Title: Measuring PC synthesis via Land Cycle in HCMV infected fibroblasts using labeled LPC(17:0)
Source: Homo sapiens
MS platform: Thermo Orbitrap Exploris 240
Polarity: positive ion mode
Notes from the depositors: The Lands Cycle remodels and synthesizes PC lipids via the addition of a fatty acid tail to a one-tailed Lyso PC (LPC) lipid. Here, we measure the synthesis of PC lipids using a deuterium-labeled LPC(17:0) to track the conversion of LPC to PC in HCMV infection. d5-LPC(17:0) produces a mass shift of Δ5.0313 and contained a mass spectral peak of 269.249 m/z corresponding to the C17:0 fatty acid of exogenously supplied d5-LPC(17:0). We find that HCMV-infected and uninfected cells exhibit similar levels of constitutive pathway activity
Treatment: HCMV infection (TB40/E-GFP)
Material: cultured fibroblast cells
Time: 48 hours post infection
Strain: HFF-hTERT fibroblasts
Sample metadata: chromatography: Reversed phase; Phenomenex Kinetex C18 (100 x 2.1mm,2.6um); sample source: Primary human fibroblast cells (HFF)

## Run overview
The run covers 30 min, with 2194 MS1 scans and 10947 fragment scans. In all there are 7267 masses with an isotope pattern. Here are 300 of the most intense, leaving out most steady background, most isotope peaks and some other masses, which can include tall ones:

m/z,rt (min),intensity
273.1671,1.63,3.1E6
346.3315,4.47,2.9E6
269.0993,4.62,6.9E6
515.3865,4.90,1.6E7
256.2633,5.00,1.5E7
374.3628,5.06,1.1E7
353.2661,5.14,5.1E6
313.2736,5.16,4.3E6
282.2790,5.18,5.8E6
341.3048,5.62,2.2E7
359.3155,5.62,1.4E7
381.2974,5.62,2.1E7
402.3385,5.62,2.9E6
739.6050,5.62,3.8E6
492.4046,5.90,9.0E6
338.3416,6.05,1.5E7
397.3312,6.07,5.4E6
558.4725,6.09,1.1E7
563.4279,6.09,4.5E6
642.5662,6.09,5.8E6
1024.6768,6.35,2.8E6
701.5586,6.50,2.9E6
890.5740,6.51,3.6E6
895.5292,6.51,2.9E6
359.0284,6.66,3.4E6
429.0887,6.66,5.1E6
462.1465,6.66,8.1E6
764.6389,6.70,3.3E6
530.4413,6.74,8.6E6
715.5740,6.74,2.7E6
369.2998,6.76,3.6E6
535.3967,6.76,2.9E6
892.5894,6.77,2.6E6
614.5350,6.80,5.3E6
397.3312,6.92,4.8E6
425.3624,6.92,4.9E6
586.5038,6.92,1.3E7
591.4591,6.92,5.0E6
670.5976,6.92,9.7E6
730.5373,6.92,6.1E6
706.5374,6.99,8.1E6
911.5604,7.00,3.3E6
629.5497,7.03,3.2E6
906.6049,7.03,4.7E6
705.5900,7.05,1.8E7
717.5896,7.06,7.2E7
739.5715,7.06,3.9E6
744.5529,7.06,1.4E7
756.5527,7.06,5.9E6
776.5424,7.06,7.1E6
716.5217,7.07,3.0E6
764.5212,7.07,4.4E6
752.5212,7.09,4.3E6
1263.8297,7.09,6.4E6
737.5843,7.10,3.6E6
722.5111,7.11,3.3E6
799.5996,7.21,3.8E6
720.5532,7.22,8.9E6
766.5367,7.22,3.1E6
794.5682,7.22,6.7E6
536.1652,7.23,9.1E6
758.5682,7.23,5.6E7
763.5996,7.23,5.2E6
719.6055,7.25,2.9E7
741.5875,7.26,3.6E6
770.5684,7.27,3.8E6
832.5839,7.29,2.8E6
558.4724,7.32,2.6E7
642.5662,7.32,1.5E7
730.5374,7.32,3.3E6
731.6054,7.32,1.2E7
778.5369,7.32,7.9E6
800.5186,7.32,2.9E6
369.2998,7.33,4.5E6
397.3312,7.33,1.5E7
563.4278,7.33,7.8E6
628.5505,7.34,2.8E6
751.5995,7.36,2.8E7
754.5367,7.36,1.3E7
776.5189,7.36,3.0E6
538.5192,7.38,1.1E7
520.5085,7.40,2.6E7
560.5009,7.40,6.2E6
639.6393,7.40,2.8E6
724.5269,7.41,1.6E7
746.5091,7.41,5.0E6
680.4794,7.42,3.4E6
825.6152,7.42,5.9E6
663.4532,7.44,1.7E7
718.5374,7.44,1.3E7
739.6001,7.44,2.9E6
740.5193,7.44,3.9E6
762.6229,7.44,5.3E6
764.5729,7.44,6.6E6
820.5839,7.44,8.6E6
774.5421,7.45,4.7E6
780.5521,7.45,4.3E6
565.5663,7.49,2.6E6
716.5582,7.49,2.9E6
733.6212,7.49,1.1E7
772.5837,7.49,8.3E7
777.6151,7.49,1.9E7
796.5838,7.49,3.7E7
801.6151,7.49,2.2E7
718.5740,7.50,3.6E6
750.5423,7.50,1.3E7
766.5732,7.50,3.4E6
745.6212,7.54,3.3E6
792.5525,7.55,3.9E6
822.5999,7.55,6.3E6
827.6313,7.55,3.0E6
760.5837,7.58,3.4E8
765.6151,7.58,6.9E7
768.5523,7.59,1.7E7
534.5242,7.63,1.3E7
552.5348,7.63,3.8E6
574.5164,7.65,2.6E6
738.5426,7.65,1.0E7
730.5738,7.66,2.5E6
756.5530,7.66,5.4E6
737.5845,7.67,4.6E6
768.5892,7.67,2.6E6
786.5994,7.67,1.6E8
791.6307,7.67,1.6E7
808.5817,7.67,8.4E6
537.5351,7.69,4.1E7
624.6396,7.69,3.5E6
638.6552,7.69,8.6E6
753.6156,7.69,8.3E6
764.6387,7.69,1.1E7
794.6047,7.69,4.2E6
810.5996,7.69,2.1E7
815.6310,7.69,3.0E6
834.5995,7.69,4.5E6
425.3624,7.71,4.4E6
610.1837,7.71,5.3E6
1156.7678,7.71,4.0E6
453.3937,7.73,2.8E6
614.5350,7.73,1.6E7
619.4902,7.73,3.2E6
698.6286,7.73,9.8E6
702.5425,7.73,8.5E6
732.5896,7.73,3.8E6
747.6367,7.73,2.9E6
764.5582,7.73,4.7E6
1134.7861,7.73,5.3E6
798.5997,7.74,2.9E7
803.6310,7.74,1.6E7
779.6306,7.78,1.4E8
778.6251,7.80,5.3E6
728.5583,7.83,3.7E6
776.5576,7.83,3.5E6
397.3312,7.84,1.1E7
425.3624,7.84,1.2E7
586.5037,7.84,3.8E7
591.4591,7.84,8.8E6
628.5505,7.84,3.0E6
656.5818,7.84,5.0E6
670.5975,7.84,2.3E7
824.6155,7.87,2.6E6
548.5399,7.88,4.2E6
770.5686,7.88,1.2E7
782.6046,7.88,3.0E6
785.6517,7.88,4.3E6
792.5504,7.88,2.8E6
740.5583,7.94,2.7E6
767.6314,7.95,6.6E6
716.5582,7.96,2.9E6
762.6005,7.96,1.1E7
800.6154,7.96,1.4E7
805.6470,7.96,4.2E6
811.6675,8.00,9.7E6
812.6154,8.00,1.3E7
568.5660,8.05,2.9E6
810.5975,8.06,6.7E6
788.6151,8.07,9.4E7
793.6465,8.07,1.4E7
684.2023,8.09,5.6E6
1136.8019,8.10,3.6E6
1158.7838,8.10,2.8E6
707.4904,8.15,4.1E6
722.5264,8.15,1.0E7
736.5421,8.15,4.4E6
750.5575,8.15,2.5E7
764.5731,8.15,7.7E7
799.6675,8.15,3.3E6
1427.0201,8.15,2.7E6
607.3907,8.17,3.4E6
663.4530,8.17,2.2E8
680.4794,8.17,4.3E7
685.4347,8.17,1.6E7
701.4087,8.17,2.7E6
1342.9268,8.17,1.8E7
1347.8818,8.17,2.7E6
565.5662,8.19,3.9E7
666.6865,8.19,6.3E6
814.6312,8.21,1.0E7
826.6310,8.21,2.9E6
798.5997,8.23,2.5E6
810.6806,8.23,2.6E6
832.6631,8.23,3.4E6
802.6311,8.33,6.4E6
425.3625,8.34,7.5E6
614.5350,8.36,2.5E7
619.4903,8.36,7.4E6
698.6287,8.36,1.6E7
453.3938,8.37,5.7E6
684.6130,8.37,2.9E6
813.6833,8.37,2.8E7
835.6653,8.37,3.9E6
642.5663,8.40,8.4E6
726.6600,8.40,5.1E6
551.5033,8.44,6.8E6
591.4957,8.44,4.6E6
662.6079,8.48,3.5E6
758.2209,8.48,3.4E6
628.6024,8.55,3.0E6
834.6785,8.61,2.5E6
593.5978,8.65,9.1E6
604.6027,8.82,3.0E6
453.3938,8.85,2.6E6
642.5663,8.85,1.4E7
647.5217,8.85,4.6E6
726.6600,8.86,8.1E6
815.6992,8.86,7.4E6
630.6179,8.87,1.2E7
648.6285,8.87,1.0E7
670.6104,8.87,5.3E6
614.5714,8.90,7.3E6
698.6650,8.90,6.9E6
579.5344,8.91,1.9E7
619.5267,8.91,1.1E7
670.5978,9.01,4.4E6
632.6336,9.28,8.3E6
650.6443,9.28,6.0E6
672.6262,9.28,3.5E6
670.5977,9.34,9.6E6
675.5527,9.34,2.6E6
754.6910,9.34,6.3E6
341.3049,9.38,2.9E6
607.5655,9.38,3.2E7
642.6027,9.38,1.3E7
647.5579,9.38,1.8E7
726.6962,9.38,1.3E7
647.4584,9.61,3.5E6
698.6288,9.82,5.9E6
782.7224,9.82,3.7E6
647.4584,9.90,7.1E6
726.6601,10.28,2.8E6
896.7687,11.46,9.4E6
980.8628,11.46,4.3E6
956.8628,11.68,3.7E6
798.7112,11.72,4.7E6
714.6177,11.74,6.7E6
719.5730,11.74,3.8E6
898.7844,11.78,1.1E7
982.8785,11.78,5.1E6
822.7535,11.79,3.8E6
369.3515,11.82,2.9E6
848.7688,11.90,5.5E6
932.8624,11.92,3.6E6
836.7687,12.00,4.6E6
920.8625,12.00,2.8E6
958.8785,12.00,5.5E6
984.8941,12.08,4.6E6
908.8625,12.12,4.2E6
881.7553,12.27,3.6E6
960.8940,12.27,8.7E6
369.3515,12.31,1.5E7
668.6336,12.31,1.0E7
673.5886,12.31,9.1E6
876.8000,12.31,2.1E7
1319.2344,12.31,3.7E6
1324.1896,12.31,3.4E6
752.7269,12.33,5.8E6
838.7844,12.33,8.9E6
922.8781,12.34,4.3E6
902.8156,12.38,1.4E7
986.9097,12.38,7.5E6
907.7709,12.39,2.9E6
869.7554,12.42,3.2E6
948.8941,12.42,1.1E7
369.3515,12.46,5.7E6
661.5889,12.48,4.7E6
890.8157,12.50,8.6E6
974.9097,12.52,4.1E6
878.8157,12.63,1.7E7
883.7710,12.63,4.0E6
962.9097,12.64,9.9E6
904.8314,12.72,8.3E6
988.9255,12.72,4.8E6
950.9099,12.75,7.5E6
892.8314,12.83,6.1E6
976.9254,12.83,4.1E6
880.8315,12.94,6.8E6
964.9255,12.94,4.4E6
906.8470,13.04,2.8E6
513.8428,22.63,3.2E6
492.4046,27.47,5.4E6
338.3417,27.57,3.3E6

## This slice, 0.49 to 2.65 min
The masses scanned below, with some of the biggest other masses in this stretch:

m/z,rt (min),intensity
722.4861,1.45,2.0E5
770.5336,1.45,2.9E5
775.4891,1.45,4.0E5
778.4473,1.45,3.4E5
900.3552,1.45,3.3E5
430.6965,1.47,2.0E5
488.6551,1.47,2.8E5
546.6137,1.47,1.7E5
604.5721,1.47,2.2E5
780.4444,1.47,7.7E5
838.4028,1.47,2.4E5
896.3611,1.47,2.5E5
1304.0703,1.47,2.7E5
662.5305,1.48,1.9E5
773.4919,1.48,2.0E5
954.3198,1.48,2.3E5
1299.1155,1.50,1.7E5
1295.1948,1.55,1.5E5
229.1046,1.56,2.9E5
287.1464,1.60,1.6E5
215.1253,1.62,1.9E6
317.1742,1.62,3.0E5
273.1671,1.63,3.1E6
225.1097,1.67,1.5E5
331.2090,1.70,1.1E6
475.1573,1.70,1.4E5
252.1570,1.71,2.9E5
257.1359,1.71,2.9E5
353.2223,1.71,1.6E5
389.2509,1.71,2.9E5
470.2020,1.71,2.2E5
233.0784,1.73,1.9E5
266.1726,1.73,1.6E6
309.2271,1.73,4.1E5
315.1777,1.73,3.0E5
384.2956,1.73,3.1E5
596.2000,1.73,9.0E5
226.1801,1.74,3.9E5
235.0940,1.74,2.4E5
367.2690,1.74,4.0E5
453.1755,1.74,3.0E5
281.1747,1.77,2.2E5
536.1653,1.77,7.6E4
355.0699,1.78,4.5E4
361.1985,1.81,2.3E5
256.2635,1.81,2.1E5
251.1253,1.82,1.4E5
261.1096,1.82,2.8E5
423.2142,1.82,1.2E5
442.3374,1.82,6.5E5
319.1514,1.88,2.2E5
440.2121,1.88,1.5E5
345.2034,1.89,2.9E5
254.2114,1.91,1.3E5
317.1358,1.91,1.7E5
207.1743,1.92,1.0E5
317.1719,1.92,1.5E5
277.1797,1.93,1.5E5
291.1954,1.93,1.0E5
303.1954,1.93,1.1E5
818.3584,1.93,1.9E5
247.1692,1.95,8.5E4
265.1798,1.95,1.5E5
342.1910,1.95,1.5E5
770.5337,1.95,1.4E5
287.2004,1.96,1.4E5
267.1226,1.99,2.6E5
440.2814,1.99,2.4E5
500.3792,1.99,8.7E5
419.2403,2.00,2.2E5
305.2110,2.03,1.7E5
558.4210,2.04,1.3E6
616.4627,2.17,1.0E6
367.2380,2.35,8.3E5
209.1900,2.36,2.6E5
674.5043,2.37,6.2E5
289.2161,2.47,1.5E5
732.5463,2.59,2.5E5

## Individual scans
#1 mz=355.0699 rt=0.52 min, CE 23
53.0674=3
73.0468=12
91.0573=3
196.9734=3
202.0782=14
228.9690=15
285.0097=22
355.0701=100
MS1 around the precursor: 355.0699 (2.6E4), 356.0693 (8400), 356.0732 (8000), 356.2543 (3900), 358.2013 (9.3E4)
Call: Reads as siloxane background ion.

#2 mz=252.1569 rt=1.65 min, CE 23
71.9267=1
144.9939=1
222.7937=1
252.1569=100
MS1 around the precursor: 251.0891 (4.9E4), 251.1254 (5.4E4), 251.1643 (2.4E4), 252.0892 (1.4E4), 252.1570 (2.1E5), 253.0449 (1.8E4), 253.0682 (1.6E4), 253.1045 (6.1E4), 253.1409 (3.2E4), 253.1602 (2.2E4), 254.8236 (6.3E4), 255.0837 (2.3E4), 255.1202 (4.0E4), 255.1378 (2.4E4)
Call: Best ion formula, uncertain: C12H23NNaO3+. A better scan would help confirm this.

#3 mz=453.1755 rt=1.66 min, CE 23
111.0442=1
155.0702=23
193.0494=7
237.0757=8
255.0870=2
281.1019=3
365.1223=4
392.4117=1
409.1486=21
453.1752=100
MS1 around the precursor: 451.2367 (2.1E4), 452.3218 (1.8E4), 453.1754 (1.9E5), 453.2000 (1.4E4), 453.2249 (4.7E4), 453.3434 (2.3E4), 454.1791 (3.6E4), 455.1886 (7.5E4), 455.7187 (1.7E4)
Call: Tentatively O=C1CCCCC(=O)OCCOCCOC(=O)c2cccc(c2)C(=O)OCCOCCO1 or a related isomer (C22H28O10, [M+H]+). Class: Carboxylic acids and derivatives.
Peak formulas, by exact mass: 453.1752: C22H29O10+ (precursor); 409.1486: C20H25O9+ loss of C2H4O; 365.1223: C18H21O8+ loss of C4H8O2; 281.1019: C14H17O6+; 255.0870: C12H15O6+; 237.0757: C12H13O5+; 193.0494: C10H9O4+; 155.0702: C8H11O3+; 111.0442: C6H7O2+

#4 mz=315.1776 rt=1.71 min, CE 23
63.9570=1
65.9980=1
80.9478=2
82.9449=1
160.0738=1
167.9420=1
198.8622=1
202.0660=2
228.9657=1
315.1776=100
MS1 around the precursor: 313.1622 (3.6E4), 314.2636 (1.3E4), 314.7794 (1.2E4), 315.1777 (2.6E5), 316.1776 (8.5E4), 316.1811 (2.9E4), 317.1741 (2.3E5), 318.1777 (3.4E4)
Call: Best ion formula, uncertain: C14H28NaO6+.

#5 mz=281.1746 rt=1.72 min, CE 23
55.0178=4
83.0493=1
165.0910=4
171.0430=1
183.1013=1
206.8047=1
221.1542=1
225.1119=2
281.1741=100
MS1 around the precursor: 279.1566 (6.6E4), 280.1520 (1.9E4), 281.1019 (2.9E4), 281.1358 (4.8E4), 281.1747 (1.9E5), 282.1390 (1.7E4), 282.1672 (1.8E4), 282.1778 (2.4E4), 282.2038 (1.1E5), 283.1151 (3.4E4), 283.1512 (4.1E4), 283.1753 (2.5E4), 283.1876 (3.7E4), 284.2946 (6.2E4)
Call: Best ion formula, uncertain: C16H25O4+.
Peak formulas, by exact mass: 281.1741: C16H25O4+ (precursor); 225.1119: C12H17O4+ loss of C4H8; 221.1542: C14H21O2+ loss of C2H4O2; 183.1013: C10H15O3+ loss of C6H10O; 165.0910: C10H13O2+; 83.0493: C5H7O+; 55.0178: C3H3O+

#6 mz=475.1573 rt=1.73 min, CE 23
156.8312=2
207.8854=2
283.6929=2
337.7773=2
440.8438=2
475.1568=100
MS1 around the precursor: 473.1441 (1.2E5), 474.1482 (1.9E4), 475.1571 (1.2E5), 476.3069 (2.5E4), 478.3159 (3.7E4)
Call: Comes out with scan 3, and together they fit one molecule, C22H28O10, as [M+H]+ there and [M+Na]+ here. That would make the ion C22H28NaO10+.

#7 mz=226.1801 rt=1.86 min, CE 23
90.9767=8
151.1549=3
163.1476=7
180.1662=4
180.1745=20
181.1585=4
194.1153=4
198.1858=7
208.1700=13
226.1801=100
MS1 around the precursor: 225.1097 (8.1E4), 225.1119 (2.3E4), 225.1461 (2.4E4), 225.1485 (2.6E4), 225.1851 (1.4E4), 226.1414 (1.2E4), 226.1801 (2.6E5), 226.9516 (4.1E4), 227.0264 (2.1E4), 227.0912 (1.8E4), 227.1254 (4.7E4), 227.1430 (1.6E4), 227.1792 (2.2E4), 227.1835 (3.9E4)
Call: The ion is C13H24NO2+.
Peak formulas, by exact mass: 226.1801: C13H24NO2+ (precursor); 208.1700: C13H22NO+ loss of H2O; 198.1858: C12H24NO+ loss of CO; 181.1585: C12H21O+ loss of CH3NO; 180.1745: C12H22N+ loss of CH2O2; 163.1476: C12H19+ loss of CH5NO2

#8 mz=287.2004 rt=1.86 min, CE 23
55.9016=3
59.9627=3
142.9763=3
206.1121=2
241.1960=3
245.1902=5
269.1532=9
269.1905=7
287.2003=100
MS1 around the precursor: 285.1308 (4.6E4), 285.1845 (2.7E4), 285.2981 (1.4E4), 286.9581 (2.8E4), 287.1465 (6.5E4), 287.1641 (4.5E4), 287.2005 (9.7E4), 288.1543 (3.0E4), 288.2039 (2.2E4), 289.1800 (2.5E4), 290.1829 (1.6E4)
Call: Best ion formula, uncertain: C19H27O2+. The spectrum may be mixed.

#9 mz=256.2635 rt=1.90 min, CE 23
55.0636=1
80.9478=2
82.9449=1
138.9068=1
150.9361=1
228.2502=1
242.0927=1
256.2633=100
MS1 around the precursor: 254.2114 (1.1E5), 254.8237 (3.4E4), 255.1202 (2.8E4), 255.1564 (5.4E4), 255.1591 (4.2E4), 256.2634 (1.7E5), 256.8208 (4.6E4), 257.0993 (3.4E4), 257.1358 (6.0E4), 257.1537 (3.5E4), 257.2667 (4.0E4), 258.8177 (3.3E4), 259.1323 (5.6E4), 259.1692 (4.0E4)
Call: Best ion formula, uncertain: C16H34NO+. A better scan would help confirm this.

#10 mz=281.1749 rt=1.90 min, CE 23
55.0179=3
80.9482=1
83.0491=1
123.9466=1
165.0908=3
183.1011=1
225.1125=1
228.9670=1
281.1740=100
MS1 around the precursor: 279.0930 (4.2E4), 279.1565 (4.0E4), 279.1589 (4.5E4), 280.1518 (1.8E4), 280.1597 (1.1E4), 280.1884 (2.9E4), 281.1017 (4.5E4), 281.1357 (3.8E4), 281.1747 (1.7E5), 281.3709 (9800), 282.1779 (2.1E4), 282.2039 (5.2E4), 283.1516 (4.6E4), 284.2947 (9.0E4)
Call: Best ion formula, uncertain: C16H25O4+.
Peak formulas, by exact mass: 281.1740: C16H25O4+ (precursor); 225.1125: C12H17O4+ loss of C4H8; 183.1011: C10H15O3+ loss of C6H10O; 165.0908: C10H13O2+; 83.0491: C5H7O+; 55.0179: C3H3O+

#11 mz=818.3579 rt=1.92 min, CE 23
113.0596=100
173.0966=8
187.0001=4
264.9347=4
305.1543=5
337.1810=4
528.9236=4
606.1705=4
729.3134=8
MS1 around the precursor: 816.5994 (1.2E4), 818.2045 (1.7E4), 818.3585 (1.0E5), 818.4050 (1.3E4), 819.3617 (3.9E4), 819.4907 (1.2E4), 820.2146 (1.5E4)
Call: Best ion formula, uncertain: C41H56NO16+.
Peak formulas, by exact mass: 729.3134: C38H49O14+ loss of C3H7NO2; 305.1543: C21H21O2+; 173.0966: C12H13O+; 113.0596: C6H9O2+

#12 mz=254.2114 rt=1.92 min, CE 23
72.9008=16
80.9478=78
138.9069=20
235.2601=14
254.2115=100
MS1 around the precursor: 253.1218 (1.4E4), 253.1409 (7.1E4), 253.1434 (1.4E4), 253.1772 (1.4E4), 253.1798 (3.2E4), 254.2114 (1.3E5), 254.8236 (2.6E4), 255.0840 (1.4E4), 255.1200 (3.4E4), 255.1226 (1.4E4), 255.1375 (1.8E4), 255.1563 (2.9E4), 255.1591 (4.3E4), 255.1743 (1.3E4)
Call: Best ion formula, uncertain: C15H28NO2+.

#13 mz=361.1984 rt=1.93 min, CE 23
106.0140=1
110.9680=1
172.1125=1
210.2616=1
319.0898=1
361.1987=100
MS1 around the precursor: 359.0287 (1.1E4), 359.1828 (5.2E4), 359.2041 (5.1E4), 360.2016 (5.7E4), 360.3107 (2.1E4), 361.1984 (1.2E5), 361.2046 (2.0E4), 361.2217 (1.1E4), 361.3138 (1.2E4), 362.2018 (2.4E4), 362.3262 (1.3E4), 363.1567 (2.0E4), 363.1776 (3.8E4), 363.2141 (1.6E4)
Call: Best ion formula, uncertain: C19H30NaO5+.

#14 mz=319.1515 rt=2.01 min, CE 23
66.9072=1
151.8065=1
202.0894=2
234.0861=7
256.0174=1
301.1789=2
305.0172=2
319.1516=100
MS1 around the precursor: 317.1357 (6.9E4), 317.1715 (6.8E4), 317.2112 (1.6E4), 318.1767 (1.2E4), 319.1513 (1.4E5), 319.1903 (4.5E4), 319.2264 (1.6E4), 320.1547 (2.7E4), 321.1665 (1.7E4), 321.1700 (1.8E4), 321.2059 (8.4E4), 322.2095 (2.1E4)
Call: Best ion formula, uncertain: C16H24NaO5+. A better scan would help confirm this.

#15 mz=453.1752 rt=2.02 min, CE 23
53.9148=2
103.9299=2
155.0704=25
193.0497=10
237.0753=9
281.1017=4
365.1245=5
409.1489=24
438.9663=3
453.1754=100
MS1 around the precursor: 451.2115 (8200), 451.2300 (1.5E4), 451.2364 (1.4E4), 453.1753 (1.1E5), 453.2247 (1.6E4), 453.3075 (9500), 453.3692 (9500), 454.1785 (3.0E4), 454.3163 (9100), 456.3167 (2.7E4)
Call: Best ion formula, uncertain: C22H29O10+. A better scan would help confirm this.
Ranked candidates for C22H28O10 [M+H]+: O=C1CCCCC(=O)OCCOCCOC(=O)c2cccc(c2)C(=O)OCCOCCO1 0.26; O=C1CCCCC(=O)OCCOCCOC(=O)c2ccccc2C(=O)OCCOCCO1 0.21; other 0.53
Peak formulas, by exact mass: 453.1754: C22H29O10+ (precursor); 409.1489: C20H25O9+ loss of C2H4O; 281.1017: C14H17O6+; 237.0753: C12H13O5+; 193.0497: C10H9O4+; 155.0704: C8H11O3+

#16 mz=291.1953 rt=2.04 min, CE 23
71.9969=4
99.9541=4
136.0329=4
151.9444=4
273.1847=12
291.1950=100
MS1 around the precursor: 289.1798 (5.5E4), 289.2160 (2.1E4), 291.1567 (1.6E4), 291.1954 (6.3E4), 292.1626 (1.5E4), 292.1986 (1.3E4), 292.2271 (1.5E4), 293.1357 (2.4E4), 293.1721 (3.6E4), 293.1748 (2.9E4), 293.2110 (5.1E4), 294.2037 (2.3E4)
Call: The ion is C18H27O3+.

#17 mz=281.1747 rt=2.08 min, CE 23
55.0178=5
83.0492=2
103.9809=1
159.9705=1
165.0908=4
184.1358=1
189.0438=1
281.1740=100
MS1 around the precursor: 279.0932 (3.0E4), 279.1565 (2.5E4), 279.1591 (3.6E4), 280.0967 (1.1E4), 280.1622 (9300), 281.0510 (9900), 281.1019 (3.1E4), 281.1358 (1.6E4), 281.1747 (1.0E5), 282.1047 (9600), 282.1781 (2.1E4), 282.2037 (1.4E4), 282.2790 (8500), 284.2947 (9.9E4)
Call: Best ion formula, uncertain: C16H25O4+.
Peak formulas, by exact mass: 281.1740: C16H25O4+ (precursor); 165.0908: C10H13O2+; 83.0492: C5H7O+; 55.0178: C3H3O+

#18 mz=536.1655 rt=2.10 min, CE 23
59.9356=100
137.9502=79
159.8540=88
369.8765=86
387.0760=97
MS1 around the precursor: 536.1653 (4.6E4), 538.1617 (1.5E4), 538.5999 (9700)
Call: Reads as siloxane background ion. A better scan would help confirm this.

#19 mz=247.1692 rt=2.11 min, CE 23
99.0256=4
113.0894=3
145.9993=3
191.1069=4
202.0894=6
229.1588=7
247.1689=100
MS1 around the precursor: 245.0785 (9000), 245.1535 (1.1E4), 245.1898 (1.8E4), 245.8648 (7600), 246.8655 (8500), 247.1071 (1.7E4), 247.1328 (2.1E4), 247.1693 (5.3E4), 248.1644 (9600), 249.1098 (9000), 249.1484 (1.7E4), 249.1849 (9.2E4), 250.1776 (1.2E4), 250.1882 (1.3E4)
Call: Best ion formula, uncertain: C16H23O2+.

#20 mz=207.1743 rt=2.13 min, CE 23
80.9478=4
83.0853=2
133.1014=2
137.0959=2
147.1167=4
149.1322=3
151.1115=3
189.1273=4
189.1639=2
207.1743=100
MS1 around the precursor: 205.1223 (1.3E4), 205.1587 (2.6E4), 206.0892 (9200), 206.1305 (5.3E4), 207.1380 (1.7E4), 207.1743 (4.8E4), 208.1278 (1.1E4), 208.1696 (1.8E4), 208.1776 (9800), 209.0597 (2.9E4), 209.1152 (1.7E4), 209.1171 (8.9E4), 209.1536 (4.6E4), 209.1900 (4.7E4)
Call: The ion is C14H23O+.
Ranked candidates for C14H22O [M+H]+: Cashmeran, CC1C(C)(C)C2=C(C(=O)CCC2)C1(C)C 0.18; alpha-Irone, CC(=O)C=CC1C(C)=CCC(C)C1(C)C 0.11; beta-Irone, CC(=O)C=CC1=C(C)CCC(C)C1(C)C 0.04; other 0.67
Peak formulas, by exact mass: 207.1743: C14H23O+ (precursor); 189.1639: C14H21+ loss of H2O; 151.1115: C10H15O+ loss of C4H8; 149.1322: C11H17+ loss of C3H6O; 147.1167: C11H15+ loss of C3H8O; 137.0959: C9H13O+ loss of C5H10; 133.1014: C10H13+ loss of C4H10O; 83.0853: C6H11+

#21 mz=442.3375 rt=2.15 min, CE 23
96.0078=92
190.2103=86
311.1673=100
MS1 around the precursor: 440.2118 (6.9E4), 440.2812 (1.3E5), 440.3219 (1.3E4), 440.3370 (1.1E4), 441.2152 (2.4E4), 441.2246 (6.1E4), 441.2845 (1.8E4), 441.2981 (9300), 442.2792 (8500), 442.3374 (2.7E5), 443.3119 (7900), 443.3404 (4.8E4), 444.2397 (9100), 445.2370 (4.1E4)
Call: Best ion formula, uncertain: C21H48NO8+. This ion alone may not settle the call.

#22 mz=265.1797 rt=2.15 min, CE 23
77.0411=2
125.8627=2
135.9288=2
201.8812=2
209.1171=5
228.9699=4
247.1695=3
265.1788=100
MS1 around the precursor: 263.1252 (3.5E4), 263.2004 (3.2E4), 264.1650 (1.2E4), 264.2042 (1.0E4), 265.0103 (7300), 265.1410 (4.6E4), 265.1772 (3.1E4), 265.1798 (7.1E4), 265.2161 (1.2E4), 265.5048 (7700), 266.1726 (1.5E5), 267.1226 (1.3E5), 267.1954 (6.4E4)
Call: Best ion formula, uncertain: C16H25O3+. The spectrum may be mixed.

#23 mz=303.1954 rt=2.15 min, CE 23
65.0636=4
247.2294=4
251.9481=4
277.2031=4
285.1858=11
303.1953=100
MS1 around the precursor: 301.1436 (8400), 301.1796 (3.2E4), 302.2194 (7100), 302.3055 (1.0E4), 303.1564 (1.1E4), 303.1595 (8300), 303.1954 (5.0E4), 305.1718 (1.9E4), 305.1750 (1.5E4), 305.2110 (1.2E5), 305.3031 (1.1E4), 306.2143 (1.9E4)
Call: Likely formula C19H26O3 ([M+H]+, ion C19H27O3+).

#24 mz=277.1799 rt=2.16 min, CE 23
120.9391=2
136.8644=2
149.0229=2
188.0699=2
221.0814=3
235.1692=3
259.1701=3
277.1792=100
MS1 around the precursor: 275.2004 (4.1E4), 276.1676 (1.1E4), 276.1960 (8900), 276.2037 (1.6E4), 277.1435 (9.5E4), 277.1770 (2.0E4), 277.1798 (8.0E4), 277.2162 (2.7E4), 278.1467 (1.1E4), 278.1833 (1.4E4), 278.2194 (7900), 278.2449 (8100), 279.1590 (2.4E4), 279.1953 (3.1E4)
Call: Best ion formula, uncertain: C17H25O3+. The spectrum may be mixed.
Peak formulas, by exact mass: 277.1792: C17H25O3+ (precursor); 259.1701: C17H23O2+ loss of H2O; 235.1692: C15H23O2+ loss of C2H2O; 149.0229: C8H5O3+

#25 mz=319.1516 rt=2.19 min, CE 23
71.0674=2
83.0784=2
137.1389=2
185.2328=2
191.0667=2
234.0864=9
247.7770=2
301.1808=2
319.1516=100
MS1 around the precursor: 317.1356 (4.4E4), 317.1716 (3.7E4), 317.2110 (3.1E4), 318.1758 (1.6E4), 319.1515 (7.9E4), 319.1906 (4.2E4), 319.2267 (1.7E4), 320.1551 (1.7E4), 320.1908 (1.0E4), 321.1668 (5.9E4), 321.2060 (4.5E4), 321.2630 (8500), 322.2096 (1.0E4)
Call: Best ion formula, uncertain: C16H24NaO5+. This ion alone may not settle the call.

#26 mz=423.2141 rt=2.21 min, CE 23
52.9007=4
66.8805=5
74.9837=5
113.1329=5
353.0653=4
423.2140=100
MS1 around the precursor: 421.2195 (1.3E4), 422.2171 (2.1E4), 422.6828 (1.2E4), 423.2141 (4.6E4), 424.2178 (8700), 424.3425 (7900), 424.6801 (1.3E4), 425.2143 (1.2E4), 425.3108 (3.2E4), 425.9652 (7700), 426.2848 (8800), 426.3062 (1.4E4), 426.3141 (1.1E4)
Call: Best ion formula, uncertain: C24H32NaO5+.

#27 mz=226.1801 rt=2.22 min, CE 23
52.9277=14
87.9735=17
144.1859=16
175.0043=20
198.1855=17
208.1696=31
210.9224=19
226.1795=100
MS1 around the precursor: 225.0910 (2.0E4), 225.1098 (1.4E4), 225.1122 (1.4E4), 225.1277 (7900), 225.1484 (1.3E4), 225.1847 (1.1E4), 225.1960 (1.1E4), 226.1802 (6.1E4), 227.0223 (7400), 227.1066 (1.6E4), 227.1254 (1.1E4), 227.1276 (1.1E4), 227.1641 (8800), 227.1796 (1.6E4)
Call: Best ion formula, uncertain: C13H24NO2+.

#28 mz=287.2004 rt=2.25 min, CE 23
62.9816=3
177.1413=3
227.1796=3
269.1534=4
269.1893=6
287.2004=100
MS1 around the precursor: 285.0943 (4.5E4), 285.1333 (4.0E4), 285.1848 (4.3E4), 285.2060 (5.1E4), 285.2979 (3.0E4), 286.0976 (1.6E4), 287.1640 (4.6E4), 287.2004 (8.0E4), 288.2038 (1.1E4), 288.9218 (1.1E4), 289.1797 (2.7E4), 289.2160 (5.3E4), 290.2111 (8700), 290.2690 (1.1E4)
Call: Best ion formula, uncertain: C19H27O2+.

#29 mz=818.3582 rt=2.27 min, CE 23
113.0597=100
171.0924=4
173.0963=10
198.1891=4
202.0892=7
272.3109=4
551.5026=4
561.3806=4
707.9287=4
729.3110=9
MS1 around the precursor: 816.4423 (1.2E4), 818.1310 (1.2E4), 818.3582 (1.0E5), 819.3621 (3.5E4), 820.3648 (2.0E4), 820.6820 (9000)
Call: Best ion formula, uncertain: C41H56NO16+.
Peak formulas, by exact mass: 729.3110: C38H49O14+ loss of C3H7NO2; 173.0963: C12H13O+; 113.0597: C6H9O2+

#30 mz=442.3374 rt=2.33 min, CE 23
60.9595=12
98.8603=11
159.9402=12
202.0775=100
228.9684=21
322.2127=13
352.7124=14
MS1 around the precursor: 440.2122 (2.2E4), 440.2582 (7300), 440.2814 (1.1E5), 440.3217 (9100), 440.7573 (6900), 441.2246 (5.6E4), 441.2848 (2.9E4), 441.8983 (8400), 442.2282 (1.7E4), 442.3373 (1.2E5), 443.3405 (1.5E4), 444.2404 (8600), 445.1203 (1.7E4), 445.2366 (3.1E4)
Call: Best ion formula, uncertain: C21H48NO8+. This ion alone may not settle the call.

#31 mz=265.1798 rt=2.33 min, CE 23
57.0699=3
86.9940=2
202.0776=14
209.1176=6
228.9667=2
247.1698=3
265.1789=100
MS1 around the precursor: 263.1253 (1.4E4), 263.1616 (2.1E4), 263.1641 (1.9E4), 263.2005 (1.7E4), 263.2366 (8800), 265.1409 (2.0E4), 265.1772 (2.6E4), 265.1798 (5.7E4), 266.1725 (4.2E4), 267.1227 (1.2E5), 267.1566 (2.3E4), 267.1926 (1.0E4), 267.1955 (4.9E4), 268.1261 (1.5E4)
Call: Best ion formula, uncertain: C16H25O3+. A better scan would help confirm this.

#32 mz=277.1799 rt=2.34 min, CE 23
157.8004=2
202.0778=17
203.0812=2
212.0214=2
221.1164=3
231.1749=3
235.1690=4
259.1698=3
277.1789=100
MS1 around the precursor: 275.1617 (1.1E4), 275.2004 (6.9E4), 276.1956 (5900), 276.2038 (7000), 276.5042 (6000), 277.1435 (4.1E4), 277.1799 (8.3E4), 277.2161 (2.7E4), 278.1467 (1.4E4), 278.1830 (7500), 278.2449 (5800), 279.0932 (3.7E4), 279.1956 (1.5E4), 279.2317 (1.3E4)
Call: Best ion formula, uncertain: C17H25O3+. A better scan would help confirm this.

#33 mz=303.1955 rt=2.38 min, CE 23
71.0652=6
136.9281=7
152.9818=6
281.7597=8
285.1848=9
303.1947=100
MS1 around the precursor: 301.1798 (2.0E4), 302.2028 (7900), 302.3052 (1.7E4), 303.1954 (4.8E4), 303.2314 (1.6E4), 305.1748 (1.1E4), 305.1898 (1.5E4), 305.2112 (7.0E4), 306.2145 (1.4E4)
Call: The ion is C19H27O3+.

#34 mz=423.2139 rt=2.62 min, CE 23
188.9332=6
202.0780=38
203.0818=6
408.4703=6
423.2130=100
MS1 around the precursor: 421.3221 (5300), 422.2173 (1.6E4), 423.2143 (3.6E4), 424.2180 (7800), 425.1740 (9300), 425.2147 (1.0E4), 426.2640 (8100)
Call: Best ion formula, uncertain: C24H32NaO5+. This ion alone may not settle the call.
Peak formulas, by exact mass: 423.2130: C24H32NaO5+ (precursor); 202.0780: C16H10+•

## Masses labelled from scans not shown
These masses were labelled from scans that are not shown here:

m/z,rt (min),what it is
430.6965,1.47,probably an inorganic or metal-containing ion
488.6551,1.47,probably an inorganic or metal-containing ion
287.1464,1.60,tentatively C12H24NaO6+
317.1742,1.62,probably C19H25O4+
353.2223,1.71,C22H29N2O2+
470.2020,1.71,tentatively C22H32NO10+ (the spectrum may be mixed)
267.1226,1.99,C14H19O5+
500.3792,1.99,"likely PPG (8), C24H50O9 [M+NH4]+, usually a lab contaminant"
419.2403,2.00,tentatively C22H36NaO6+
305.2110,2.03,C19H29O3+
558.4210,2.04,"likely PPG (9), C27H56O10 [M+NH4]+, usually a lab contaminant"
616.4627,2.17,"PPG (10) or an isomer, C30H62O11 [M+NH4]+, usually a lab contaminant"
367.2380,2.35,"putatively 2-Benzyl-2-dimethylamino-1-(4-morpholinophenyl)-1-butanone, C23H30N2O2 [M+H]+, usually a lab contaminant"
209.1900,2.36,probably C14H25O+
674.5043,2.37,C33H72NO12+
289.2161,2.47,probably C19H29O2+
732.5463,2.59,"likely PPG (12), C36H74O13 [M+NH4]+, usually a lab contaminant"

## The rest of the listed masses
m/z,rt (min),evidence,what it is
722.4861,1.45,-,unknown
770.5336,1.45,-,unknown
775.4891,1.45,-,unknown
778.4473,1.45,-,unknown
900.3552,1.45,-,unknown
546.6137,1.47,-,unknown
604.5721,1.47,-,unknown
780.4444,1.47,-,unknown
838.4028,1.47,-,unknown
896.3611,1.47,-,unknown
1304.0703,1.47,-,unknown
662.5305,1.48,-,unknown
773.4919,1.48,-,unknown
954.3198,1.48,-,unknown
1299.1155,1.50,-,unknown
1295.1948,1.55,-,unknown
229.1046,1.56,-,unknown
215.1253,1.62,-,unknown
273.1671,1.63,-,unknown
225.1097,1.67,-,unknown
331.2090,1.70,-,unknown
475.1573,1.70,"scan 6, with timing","probably [M+Na]+ of the molecule that gives 453.1755 (C22H28O10), usually a lab contaminant"
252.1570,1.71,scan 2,tentatively C12H23NNaO3+
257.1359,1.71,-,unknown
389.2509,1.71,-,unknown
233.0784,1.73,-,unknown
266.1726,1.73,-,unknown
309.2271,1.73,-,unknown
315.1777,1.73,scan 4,tentatively C14H28NaO6+
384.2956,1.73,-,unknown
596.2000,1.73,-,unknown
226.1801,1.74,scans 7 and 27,C13H24NO2+
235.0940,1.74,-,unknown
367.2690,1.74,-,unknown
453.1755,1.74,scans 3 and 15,"tentatively O=C1CCCCC(=O)OCCOCCOC(=O)c2cccc(c2)C(=O)OCCOCCO1 or an isomer, C22H28O10 [M+H]+, usually a lab contaminant"
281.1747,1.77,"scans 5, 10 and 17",tentatively C16H25O4+
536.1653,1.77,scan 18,probably a siloxane background ion
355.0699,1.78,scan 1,probably a siloxane background ion
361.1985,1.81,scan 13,tentatively C19H30NaO5+
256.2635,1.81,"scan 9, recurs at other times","tentatively C16H34NO+ (perhaps background, or a peak's tail)"
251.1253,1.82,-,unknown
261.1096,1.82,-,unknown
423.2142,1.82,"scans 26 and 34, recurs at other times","tentatively C24H32NaO5+ (perhaps background, or a peak's tail)"
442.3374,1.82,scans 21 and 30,tentatively C21H48NO8+
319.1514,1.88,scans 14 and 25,tentatively C16H24NaO5+
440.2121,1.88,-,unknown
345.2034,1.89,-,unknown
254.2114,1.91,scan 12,tentatively C15H28NO2+
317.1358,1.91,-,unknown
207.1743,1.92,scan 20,C14H23O+
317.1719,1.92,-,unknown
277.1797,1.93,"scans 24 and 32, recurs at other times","tentatively C17H25O3+ (the spectrum may be mixed) (perhaps background, or a peak's tail)"
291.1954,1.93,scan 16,probably C18H27O3+
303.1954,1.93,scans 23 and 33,probably C19H26O3 [M+H]+
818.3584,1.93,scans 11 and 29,tentatively C41H56NO16+
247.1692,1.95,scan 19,tentatively C16H23O2+
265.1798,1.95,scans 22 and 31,tentatively C16H25O3+ (the spectrum may be mixed)
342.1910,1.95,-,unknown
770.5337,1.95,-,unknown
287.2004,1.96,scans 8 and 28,tentatively C19H27O2+ (the spectrum may be mixed)
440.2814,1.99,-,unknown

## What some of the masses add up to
- At 1.74 min, 2 masses probably come from one molecule, tentatively O=C1CCCCC(=O)OCCOCCOC(=O)c2cccc(c2)C(=O)OCCOCCO1 or an isomer (C22H28O10), usually a lab contaminant: 453.1755 [M+H]+ and 475.1573 [M+Na]+.